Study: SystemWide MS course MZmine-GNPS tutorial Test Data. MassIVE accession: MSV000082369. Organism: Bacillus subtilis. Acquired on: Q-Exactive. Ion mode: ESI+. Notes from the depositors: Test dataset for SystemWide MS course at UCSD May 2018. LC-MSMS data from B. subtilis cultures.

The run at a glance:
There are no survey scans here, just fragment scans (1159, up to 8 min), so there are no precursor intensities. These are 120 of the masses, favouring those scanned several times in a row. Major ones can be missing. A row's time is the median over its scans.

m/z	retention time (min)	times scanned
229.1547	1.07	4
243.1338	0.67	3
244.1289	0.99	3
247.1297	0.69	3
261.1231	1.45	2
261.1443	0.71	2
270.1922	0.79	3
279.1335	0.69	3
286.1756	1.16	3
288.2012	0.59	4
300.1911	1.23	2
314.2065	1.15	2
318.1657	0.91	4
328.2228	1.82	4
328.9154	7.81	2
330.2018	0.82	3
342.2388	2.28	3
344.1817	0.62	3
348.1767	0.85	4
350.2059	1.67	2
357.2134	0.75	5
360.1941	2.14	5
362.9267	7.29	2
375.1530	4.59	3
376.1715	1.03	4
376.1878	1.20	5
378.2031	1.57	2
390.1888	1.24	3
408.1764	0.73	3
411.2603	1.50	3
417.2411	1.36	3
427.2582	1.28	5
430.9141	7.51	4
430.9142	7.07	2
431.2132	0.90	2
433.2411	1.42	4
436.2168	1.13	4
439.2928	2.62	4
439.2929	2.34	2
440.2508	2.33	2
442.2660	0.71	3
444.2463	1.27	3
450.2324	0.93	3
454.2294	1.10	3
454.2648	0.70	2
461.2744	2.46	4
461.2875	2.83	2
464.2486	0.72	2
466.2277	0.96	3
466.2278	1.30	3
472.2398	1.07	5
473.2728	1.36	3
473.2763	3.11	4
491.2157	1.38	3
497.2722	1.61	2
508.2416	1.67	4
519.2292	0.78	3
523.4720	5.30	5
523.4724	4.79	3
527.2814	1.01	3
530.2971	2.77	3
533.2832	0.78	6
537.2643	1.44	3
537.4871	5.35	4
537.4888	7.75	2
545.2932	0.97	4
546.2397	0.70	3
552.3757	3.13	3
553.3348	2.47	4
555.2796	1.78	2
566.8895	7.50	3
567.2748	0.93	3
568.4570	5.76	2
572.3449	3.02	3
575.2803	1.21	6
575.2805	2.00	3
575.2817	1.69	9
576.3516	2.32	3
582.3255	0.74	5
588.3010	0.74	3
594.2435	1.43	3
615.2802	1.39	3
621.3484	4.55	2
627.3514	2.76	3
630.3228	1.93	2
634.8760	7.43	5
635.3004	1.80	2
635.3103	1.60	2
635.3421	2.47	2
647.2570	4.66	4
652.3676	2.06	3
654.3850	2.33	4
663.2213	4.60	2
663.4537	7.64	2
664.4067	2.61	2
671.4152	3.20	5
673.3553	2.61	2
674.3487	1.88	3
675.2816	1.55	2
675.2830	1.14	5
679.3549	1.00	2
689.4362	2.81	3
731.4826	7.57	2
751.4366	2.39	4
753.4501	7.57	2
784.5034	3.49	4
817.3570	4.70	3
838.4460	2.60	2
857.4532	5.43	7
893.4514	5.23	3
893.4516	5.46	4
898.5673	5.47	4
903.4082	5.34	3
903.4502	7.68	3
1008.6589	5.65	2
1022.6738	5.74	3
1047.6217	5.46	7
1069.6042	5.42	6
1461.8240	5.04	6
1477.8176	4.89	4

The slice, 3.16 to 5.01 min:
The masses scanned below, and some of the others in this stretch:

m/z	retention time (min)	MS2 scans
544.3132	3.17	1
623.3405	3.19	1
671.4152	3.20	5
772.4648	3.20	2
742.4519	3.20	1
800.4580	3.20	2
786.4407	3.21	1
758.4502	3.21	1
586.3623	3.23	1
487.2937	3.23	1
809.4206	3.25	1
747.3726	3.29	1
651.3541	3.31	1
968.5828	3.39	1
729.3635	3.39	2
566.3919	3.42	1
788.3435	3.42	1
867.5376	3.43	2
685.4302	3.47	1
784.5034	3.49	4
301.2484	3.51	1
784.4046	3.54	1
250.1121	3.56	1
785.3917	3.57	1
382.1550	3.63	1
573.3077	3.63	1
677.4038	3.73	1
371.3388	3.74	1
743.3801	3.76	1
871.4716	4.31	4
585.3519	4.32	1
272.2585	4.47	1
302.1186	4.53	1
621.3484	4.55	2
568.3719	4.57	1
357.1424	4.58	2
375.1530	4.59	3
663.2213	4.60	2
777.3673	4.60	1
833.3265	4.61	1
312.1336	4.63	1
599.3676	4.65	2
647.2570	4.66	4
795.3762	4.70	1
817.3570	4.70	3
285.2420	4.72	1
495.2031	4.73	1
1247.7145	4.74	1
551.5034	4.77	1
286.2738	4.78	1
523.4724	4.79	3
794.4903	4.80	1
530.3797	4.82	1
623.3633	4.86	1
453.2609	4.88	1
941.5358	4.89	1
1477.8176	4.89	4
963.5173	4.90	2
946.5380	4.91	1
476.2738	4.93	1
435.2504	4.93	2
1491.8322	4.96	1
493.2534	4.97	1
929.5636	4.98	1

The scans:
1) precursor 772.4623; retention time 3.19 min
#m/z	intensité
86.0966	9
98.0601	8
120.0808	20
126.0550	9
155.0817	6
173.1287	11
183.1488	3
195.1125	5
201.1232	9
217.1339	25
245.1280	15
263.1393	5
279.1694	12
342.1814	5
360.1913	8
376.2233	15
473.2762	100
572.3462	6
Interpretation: Ion C39H62N7O9+, likely [M+H]+ of C39H61N7O9; structure open. Likely class: Polypeptides.
Peak formulas, by exact mass: 86.0966 C5H12N+; 98.0601 C5H8NO+; 120.0808 C8H10N+; 126.0550 C6H8NO2+; 155.0817 C7H11N2O2+; 173.1287 C8H17N2O2+; 195.1125 C10H15N2O2+; 201.1232 C9H17N2O3+; 217.1339 C13H17N2O+; 245.1280 C14H17N2O2+; 263.1393 C14H19N2O3+; 342.1814 C19H24N3O3+; 360.1913 C19H26N3O4+; 572.3462 C30H46N5O6+

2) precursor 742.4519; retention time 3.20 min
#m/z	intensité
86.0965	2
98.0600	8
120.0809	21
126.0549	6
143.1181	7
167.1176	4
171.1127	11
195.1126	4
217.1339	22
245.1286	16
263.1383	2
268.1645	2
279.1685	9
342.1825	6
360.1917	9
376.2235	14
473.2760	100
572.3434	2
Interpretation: By mass alone: 143.1181 C7H15N2O+, 126.0549 C6H8NO2+, 120.0809 C8H10N+, 98.0600 C5H8NO+. Commonly read as 120.0809 (phenylalanine immonium), though other structures fit.

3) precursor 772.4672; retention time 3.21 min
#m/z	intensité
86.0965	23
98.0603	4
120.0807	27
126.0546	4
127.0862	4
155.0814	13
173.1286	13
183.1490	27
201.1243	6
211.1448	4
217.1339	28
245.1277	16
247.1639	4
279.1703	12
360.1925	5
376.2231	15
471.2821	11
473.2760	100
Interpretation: By mass alone: 173.1286 C8H17N2O2+, 120.0807 C8H10N+, 86.0965 C5H12N+. Commonly read as 120.0807 (phenylalanine immonium), 86.0965 (leucine or isoleucine immonium), though other structures fit.

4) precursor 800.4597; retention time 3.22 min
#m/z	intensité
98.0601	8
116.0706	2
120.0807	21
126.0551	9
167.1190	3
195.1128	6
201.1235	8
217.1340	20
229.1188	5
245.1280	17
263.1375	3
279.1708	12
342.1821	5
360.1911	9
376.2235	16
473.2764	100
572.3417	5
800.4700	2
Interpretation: By mass alone: 126.0551 C6H8NO2+, 120.0807 C8H10N+, 98.0601 C5H8NO+. Commonly read as 120.0807 (phenylalanine immonium), though other structures fit.

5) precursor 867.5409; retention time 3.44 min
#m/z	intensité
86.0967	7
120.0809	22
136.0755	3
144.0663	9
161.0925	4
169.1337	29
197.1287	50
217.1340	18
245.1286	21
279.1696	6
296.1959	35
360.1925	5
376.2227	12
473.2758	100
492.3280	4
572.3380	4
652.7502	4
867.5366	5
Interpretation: By mass alone: 169.1337 C9H17N2O+, 144.0663 C6H10NO3+, 120.0809 C8H10N+, 86.0967 C5H12N+. Commonly read as 120.0809 (phenylalanine immonium), though other structures fit.

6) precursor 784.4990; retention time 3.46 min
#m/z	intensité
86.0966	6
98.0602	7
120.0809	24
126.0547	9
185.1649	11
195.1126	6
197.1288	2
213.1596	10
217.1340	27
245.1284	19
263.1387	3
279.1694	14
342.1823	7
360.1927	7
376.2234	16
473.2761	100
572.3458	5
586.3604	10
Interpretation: Ion C41H66N7O8+, likely [M+H]+ of C41H65N7O8; structure open.
Peak formulas, by exact mass: 86.0966 C5H12N+; 98.0602 C5H8NO+; 120.0809 C8H10N+; 126.0547 C6H8NO2+; 185.1649 C10H21N2O+; 195.1126 C10H15N2O2+; 213.1596 C11H21N2O2+; 217.1340 C13H17N2O+; 245.1284 C14H17N2O2+; 342.1823 C19H24N3O3+; 473.2761 C25H37N4O5+; 572.3458 C30H46N5O6+; 586.3604 C31H48N5O6+

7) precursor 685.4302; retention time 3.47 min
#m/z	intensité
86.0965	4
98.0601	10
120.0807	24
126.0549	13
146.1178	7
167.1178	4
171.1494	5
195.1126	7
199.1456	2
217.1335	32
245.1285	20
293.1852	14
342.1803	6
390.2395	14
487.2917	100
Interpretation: By mass alone: 146.1178 C7H16NO2+, 120.0807 C8H10N+, 98.0601 C5H8NO+. Commonly read as 120.0807 (phenylalanine immonium), though other structures fit.

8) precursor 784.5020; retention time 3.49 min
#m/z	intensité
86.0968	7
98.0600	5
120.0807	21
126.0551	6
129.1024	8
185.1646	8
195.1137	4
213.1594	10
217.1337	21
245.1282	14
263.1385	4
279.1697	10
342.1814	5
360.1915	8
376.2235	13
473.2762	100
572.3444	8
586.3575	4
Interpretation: Ion C41H66N7O8+, likely [M+H]+ of C41H65N7O8; structure open.
Peak formulas, by exact mass: 86.0968 C5H12N+; 98.0600 C5H8NO+; 120.0807 C8H10N+; 126.0551 C6H8NO2+; 129.1024 C6H13N2O+; 185.1646 C10H21N2O+; 213.1594 C11H21N2O2+; 217.1337 C13H17N2O+; 245.1282 C14H17N2O2+; 279.1697 C15H23N2O3+; 342.1814 C19H24N3O3+; 360.1915 C19H26N3O4+; 473.2762 C25H37N4O5+; 572.3444 C30H46N5O6+

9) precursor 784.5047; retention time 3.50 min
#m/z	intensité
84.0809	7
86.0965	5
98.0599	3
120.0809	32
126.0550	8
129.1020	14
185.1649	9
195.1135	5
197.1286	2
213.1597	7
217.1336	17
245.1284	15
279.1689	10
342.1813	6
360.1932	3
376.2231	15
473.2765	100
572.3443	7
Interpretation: By mass alone: 126.0550 C6H8NO2+, 120.0809 C8H10N+, 86.0965 C5H12N+, 84.0809 C5H10N+. Commonly read as 120.0809 (phenylalanine immonium), though other structures fit.

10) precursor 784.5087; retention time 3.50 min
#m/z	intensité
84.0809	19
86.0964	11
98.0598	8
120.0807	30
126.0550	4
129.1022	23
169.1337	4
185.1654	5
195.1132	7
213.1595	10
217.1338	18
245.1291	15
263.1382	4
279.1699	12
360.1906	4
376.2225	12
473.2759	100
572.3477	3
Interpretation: By mass alone: 129.1022 C6H13N2O+, 120.0807 C8H10N+, 86.0964 C5H12N+, 84.0809 C5H10N+. Commonly read as 120.0807 (phenylalanine immonium), 84.0809 (lysine or pipecolate immonium), though other structures fit.

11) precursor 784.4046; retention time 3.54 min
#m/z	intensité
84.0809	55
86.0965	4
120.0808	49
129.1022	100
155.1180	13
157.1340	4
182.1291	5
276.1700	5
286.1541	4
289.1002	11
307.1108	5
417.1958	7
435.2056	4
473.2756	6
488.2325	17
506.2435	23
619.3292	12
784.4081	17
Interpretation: By mass alone: 155.1180 C8H15N2O+, 129.1022 C6H13N2O+, 120.0808 C8H10N+, 84.0809 C5H10N+. Commonly read as 120.0808 (phenylalanine immonium), 84.0809 (lysine or pipecolate immonium), though other structures fit.

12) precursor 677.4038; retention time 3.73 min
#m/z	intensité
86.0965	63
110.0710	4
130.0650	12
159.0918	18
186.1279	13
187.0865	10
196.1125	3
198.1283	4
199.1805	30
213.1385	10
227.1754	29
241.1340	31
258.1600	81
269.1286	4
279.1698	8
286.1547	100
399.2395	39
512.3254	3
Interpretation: Ion C37H53N6O6+, likely [M+H]+ of C37H52N6O6; structure open.
Peak formulas, by exact mass: 86.0965 C5H12N+; 130.0650 C9H8N+; 159.0918 C10H11N2+; 186.1279 C13H16N+; 187.0865 C11H11N2O+; 198.1283 C14H16N+; 199.1805 C11H23N2O+; 213.1385 C14H17N2+; 227.1754 C12H23N2O2+; 241.1340 C15H17N2O+; 258.1600 C15H20N3O+; 279.1698 C15H23N2O3+; 286.1547 C16H20N3O2+; 399.2395 C22H31N4O3+
Possible structures for C37H52N6O6 [M+H]+ (probability): CCC(C)C(NC(=O)C(N)CC(C)C)C(=O)NC(Cc1c[nH]c2ccccc12)C(=O)NC(C(=O)NC(Cc1ccccc1)C(=O)O)C(C)C (in silico): 0.08; CC(C)CC(NC(=O)C(CC(C)C)NC(=O)C(NC(=O)C(N)Cc1c[nH]c2ccccc12)C(C)C)C(=O)NC(Cc1ccccc1)C(=O)O (in silico): 0.06; none of these: 0.86

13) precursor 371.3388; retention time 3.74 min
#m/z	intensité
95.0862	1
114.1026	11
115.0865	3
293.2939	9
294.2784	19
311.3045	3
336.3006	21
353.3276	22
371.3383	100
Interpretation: Ion C20H43N4O2+, likely [M+H]+ of C20H42N4O2; structure open. Likely class: Fatty Acyls.
Peak formulas, by exact mass: 114.1026 C5H12N3+; 115.0865 C5H11N2O+; 293.2939 C19H37N2+ (loss of CH6N2O2); 294.2784 C19H36NO+ (loss of CH7N3O); 311.3045 C19H39N2O+ (loss of CH4N2O); 336.3006 C20H38N3O+ (loss of H2O + NH3); 353.3276 C20H41N4O+ (loss of H2O); 371.3383 C20H43N4O2+ (precursor)
Possible structures for C20H42N4O2 [M+H]+ (probability): CCCCCCCCCCCCC(O)CC(=O)NCCCCNC(=N)N (in silico): 0.09; CCCCCCCC(O)CCCCCCC(=O)NCCCCNC(=N)N (in silico): 0.04; none of these: 0.87

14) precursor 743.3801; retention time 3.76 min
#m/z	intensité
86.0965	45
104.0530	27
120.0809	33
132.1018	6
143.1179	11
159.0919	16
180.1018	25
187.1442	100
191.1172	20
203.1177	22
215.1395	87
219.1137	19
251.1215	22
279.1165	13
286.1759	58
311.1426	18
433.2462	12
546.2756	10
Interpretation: By mass alone: 159.0919 C10H11N2+, 143.1179 C7H15N2O+, 120.0809 C8H10N+, 86.0965 C5H12N+. Commonly read as 159.0919 (tryptophan immonium), 120.0809 (phenylalanine immonium), 86.0965 (leucine or isoleucine immonium), though other structures fit.

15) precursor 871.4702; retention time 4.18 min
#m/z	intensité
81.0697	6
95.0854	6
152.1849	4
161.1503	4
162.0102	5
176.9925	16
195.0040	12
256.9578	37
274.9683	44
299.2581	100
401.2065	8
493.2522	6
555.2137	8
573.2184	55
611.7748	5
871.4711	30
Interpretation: By mass alone: 95.0854 C7H11+, 81.0697 C6H9+.

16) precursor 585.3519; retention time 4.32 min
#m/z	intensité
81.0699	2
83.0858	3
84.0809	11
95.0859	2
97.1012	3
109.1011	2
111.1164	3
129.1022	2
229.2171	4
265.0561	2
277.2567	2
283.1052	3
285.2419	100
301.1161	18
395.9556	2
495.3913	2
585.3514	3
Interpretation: By mass alone: 84.0809 C5H10N+. Candidate ion formulas, none certain: C31H50N2NaO7+ 0.09.

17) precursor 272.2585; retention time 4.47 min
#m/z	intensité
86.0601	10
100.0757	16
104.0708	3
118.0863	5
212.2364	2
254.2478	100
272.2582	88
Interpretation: Ion C16H34NO2+, likely [M+H]+ of C16H33NO2; structure open.
Peak formulas, by exact mass: 86.0601 C4H8NO+; 100.0757 C5H10NO+; 118.0863 C5H12NO2+; 254.2478 C16H32NO+ (loss of H2O); 272.2582 C16H34NO2+ (precursor)
Possible structures for C16H33NO2 [M+H]+ (probability): CCCCCCCCCCCCN1CCOC(O)C1 (in silico): 0.11; none of these: 0.89

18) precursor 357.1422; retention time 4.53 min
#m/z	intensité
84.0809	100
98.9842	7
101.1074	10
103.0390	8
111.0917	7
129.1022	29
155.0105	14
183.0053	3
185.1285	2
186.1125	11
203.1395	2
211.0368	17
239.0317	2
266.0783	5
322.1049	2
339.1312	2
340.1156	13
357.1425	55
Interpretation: Precursor loses NH3 to 340.1156. Candidate ion formulas, none certain: C17H22N2NaO5+ 0.76. The first would be C17H22N2O5 as [M+Na]+. Assuming C17H22N2NaO5+: peaks explained: 340.1156 C17H19NNaO5+, 266.0783 C14H13NNaO3+, 211.0368 C11H8NaO3+, 186.1125 C9H16NO3+, 129.1022 C6H13N2O+, 111.0917 C6H11N2+, 103.0390 C4H7O3+, 101.1074 C5H13N2+, 84.0809 C5H10N+.

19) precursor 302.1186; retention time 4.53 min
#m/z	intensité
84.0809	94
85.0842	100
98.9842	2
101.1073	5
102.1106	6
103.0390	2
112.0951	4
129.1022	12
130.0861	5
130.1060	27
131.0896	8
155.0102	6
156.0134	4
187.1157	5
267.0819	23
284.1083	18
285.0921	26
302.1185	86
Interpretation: Precursor loses NH3 to 285.0921, H2O to 284.1083, H2O + NH3 to 267.0819. By mass alone: 129.1022 C6H13N2O+, 84.0809 C5H10N+. Commonly read as 84.0809 (lysine or pipecolate immonium), though other structures fit.

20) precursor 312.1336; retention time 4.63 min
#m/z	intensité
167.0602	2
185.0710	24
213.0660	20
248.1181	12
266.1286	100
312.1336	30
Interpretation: Ion C17H18N3O3+, likely [M+H]+ of C17H17N3O3; structure open.
Peak formulas, by exact mass: 185.0710 C11H9N2O+; 213.0660 C12H9N2O2+ (loss of C5H9NO); 248.1181 C16H14N3+ (loss of CH2O2 + H2O); 266.1286 C16H16N3O+ (loss of CH2O2); 312.1336 C17H18N3O3+ (precursor)
Possible structures for C17H17N3O3 [M+H]+ (probability): CC(C)C(NC(=O)c1cc2c(cn1)[nH]c1ccccc12)C(=O)O: 0.31; CC(C)C(NC(=O)c1nccc2c1[nH]c1ccccc12)C(=O)O (in silico): 0.09; none of these: 0.60

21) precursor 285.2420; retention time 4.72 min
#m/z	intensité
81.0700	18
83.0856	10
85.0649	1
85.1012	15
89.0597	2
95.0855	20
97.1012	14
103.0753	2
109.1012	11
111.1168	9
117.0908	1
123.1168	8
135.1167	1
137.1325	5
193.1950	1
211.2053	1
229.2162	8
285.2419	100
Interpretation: Composition C17H33O3+; not identified further.
Peak formulas, by exact mass: 81.0700 C6H9+; 83.0856 C6H11+; 85.1012 C6H13+; 95.0855 C7H11+; 97.1012 C7H13+; 103.0753 C5H11O2+; 109.1012 C8H13+; 111.1168 C8H15+; 123.1168 C9H15+; 137.1325 C10H17+; 193.1950 C14H25+ (loss of C3H8O3); 211.2053 C14H27O+ (loss of C3H6O2); 229.2162 C14H29O2+ (loss of C3H4O); 285.2419 C17H33O3+ (precursor)

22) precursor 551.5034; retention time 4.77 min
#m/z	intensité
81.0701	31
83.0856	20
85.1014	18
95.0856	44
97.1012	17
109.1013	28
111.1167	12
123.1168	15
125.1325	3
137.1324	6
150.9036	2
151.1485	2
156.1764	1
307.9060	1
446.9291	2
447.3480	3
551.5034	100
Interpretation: Tentative composition C35H67O4+. Likely class: Glycerolipids.
Peak formulas, by exact mass: 81.0701 C6H9+; 83.0856 C6H11+; 85.1014 C6H13+; 95.0856 C7H11+; 97.1012 C7H13+; 109.1013 C8H13+; 111.1167 C8H15+; 123.1168 C9H15+; 125.1325 C9H17+; 137.1324 C10H17+; 151.1485 C11H19+; 551.5034 C35H67O4+ (precursor)

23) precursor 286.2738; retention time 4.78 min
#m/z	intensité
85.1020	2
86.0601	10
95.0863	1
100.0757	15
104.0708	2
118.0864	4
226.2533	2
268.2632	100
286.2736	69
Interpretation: Ion C17H36NO2+, likely [M+H]+ of C17H35NO2; structure open.
Peak formulas, by exact mass: 86.0601 C4H8NO+; 100.0757 C5H10NO+; 268.2632 C17H34NO+ (loss of H2O); 286.2736 C17H36NO2+ (precursor)

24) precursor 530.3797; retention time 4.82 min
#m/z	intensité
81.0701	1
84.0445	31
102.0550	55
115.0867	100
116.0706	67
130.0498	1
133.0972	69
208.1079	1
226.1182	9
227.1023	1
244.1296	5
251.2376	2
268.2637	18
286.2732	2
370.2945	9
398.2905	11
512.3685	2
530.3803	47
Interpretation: Ion C27H52N3O7+, likely [M+H]+ of C27H51N3O7; structure open. Likely class: Polypeptides.
Peak formulas, by exact mass: 84.0445 C4H6NO+; 102.0550 C4H8NO2+; 115.0867 C5H11N2O+; 116.0706 C5H10NO2+; 133.0972 C5H13N2O2+; 226.1182 C10H16N3O3+; 244.1296 C10H18N3O4+; 268.2637 C17H34NO+; 370.2945 C21H40NO4+; 398.2905 C22H40NO5+; 530.3803 C27H52N3O7+ (precursor)
Possible structures for C27H51N3O7 [M+H]+ (probability): CCCCCCCCCCCCCCC(O)CC(=O)NC(CCC(=O)O)C(=O)NC(CCCN)C(=O)O (in silico): 0.23; none of these: 0.77

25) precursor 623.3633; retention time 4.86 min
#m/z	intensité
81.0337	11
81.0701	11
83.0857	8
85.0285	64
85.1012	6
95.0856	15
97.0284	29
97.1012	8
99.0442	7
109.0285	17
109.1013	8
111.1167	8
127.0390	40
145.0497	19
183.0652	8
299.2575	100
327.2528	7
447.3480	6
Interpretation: Tentative composition C30H55O13+.
Peak formulas, by exact mass: 81.0337 C5H5O+; 81.0701 C6H9+; 83.0857 C6H11+; 85.0285 C4H5O2+; 85.1012 C6H13+; 95.0856 C7H11+; 97.0284 C5H5O2+; 97.1012 C7H13+; 99.0442 C5H7O2+; 109.0285 C6H5O2+; 109.1013 C8H13+; 111.1167 C8H15+; 127.0390 C6H7O3+; 145.0497 C6H9O4+; 183.0652 C9H11O4+; 299.2575 C18H35O3+; 327.2528 C19H35O4+; 447.3480 C28H47O4+

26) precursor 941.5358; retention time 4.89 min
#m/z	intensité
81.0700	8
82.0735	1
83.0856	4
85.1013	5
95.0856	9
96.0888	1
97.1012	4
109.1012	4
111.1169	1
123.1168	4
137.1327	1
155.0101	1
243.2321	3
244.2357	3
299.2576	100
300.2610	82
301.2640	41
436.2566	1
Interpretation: Tentative composition C42H87O18P2+. This ion alone may not settle the call.

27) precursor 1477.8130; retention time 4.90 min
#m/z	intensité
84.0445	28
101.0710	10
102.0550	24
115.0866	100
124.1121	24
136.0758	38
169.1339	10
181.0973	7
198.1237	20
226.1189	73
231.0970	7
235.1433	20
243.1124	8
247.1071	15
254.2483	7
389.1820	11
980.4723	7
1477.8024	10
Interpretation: Ion C73H113N12O20+, likely [M+H]+ of C73H112N12O20; structure open. Likely class: Peptidomimetics.
Peak formulas, by exact mass: 84.0445 C4H6NO+; 101.0710 C4H9N2O+; 102.0550 C4H8NO2+; 115.0866 C5H11N2O+; 124.1121 C8H14N+; 136.0758 C8H10NO+; 169.1339 C9H17N2O+; 181.0973 C9H13N2O2+; 198.1237 C9H16N3O2+; 226.1189 C10H16N3O3+; 231.0970 C9H15N2O5+; 235.1433 C13H19N2O2+; 243.1124 C14H15N2O2+; 247.1071 C13H15N2O3+; 254.2483 C16H32NO+; 1477.8024 C73H113N12O20+ (precursor)

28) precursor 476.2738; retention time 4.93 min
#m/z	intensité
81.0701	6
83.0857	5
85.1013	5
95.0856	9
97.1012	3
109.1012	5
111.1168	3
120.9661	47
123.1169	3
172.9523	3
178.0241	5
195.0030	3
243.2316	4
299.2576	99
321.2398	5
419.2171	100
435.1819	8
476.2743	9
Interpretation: Ion C21H44NNaO7P+, likely [M+Na]+ of C21H44NO7P; structure open. Likely class: Glycerophospholipids.
Peak formulas, by exact mass: 81.0701 C6H9+; 83.0857 C6H11+; 85.1013 C6H13+; 95.0856 C7H11+; 109.1012 C8H13+; 178.0241 C3H10NNaO4P+; 243.2316 C15H31O2+; 299.2576 C18H35O3+; 321.2398 C18H34NaO3+; 419.2171 C18H37NaO7P+ (loss of C3H7N); 476.2743 C21H44NNaO7P+ (precursor)
Possible structures for C21H44NO7P [M+Na]+ (probability): CCC(C)CCCCCCCCCCC(=O)OCC(O)COP(=O)(O)OCCNC: 0.29; CCCCCCCCCCCCCCC(=O)OCC(O)COP(=O)(O)OCCNC (in silico): 0.13; none of these: 0.58

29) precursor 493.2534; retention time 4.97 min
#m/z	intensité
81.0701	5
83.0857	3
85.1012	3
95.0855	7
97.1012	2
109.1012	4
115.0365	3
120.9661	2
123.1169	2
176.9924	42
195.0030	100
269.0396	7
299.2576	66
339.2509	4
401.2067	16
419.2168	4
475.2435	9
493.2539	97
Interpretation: Lipid LPG 15:0 (C21H43O9P, [M+Na]+); chains and positions are not fixed.
Peak formulas, by exact mass: 81.0701 C6H9+; 95.0855 C7H11+; 176.9924 C3H7NaO5P+; 195.0030 C3H9NaO6P+; 269.0396 C6H15NaO8P+; 299.2576 C18H35O3+; 339.2509 C18H36NaO4+; 401.2067 C18H35NaO6P+ (loss of C3H8O3); 475.2435 C21H41NaO8P+ (loss of H2O); 493.2539 C21H43NaO9P+ (precursor)

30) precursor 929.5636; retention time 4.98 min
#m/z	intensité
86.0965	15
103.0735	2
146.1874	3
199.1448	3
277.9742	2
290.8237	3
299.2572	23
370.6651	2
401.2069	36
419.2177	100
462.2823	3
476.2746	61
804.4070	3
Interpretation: Ion C42H88N2NaO14P2+, likely [2M+Na]+ of C21H44NO7P; structure open. Likely class: Glycerophospholipids. This ion alone may not settle the call.
Peak formulas, by exact mass: 86.0965 C5H12N+; 299.2572 C18H35O3+; 476.2746 C21H44NNaO7P+

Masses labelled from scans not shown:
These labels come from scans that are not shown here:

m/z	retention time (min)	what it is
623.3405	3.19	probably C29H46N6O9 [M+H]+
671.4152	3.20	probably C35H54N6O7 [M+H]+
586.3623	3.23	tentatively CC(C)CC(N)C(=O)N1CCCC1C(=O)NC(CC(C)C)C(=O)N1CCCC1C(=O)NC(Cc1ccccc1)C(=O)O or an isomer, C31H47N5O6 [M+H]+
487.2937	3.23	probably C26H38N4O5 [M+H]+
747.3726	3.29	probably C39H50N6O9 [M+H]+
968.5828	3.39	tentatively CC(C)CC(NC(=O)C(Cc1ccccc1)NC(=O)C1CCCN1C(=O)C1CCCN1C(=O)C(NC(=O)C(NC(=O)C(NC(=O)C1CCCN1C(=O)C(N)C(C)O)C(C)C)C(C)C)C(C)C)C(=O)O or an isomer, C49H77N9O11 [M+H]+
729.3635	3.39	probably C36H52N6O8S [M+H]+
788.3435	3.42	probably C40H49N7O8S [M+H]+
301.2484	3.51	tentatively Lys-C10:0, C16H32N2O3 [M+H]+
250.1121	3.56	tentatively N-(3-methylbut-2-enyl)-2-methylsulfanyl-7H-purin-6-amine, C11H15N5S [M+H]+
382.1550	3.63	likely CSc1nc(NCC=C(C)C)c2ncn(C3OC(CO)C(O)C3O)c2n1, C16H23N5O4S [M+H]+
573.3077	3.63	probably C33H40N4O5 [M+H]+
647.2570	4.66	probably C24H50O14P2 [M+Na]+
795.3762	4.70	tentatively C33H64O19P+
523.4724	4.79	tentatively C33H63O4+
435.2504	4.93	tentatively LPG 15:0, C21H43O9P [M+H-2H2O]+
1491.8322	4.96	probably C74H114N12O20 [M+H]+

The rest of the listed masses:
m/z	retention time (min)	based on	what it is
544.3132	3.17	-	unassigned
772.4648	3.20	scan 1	probably C39H61N7O9 [M+H]+
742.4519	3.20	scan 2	unassigned
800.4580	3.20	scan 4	unassigned
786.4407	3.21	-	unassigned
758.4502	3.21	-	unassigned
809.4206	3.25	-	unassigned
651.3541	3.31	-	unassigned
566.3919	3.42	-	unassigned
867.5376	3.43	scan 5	unassigned
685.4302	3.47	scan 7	unassigned
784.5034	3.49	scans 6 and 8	probably C41H65N7O8 [M+H]+
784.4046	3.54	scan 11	unassigned
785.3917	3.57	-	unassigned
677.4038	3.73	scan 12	probably C37H52N6O6 [M+H]+
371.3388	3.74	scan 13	probably C20H42N4O2 [M+H]+
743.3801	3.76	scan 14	unassigned
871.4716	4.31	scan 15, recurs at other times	unassigned (perhaps background, or a peak's tail)
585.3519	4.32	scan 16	unassigned
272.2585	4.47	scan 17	probably C16H33NO2 [M+H]+
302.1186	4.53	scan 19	unassigned
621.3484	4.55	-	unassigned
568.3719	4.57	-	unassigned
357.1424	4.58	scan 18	unassigned
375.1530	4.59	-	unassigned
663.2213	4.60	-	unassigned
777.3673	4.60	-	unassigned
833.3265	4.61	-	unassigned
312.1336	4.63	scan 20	probably C17H17N3O3 [M+H]+
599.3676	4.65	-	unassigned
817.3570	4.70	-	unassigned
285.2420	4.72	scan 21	C17H33O3+
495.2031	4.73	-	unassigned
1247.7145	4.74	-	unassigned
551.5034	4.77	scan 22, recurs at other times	tentatively C35H67O4+ (perhaps background, or a peak's tail)
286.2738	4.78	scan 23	probably C17H35NO2 [M+H]+
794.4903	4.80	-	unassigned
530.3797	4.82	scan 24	probably C27H51N3O7 [M+H]+
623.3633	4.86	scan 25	tentatively C30H55O13+
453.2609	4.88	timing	probably [M+H-H2O]+ of the molecule that gives 435.2504 (tentatively LPG 15:0)
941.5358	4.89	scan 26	tentatively C42H87O18P2+
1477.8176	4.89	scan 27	probably C73H112N12O20 [M+H]+
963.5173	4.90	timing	probably [2M+Na]+ of the molecule that gives 493.2534 (LPG 15:0)
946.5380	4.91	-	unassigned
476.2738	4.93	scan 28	probably C21H44NO7P [M+Na]+
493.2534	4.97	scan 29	LPG 15:0, C21H43O9P [M+Na]+
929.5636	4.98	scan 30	probably C21H44NO7P [2M+Na]+

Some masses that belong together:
- At 4.93 min, 2 masses probably come from one molecule, tentatively LPG 15:0 (C21H43O9P): 435.2504 [M+H-2H2O]+ and 453.2609 [M+H-H2O]+.
- At 4.97 min, 2 masses probably come from one molecule, LPG 15:0 (C21H43O9P): 493.2534 [M+Na]+ and 963.5173 [2M+Na]+.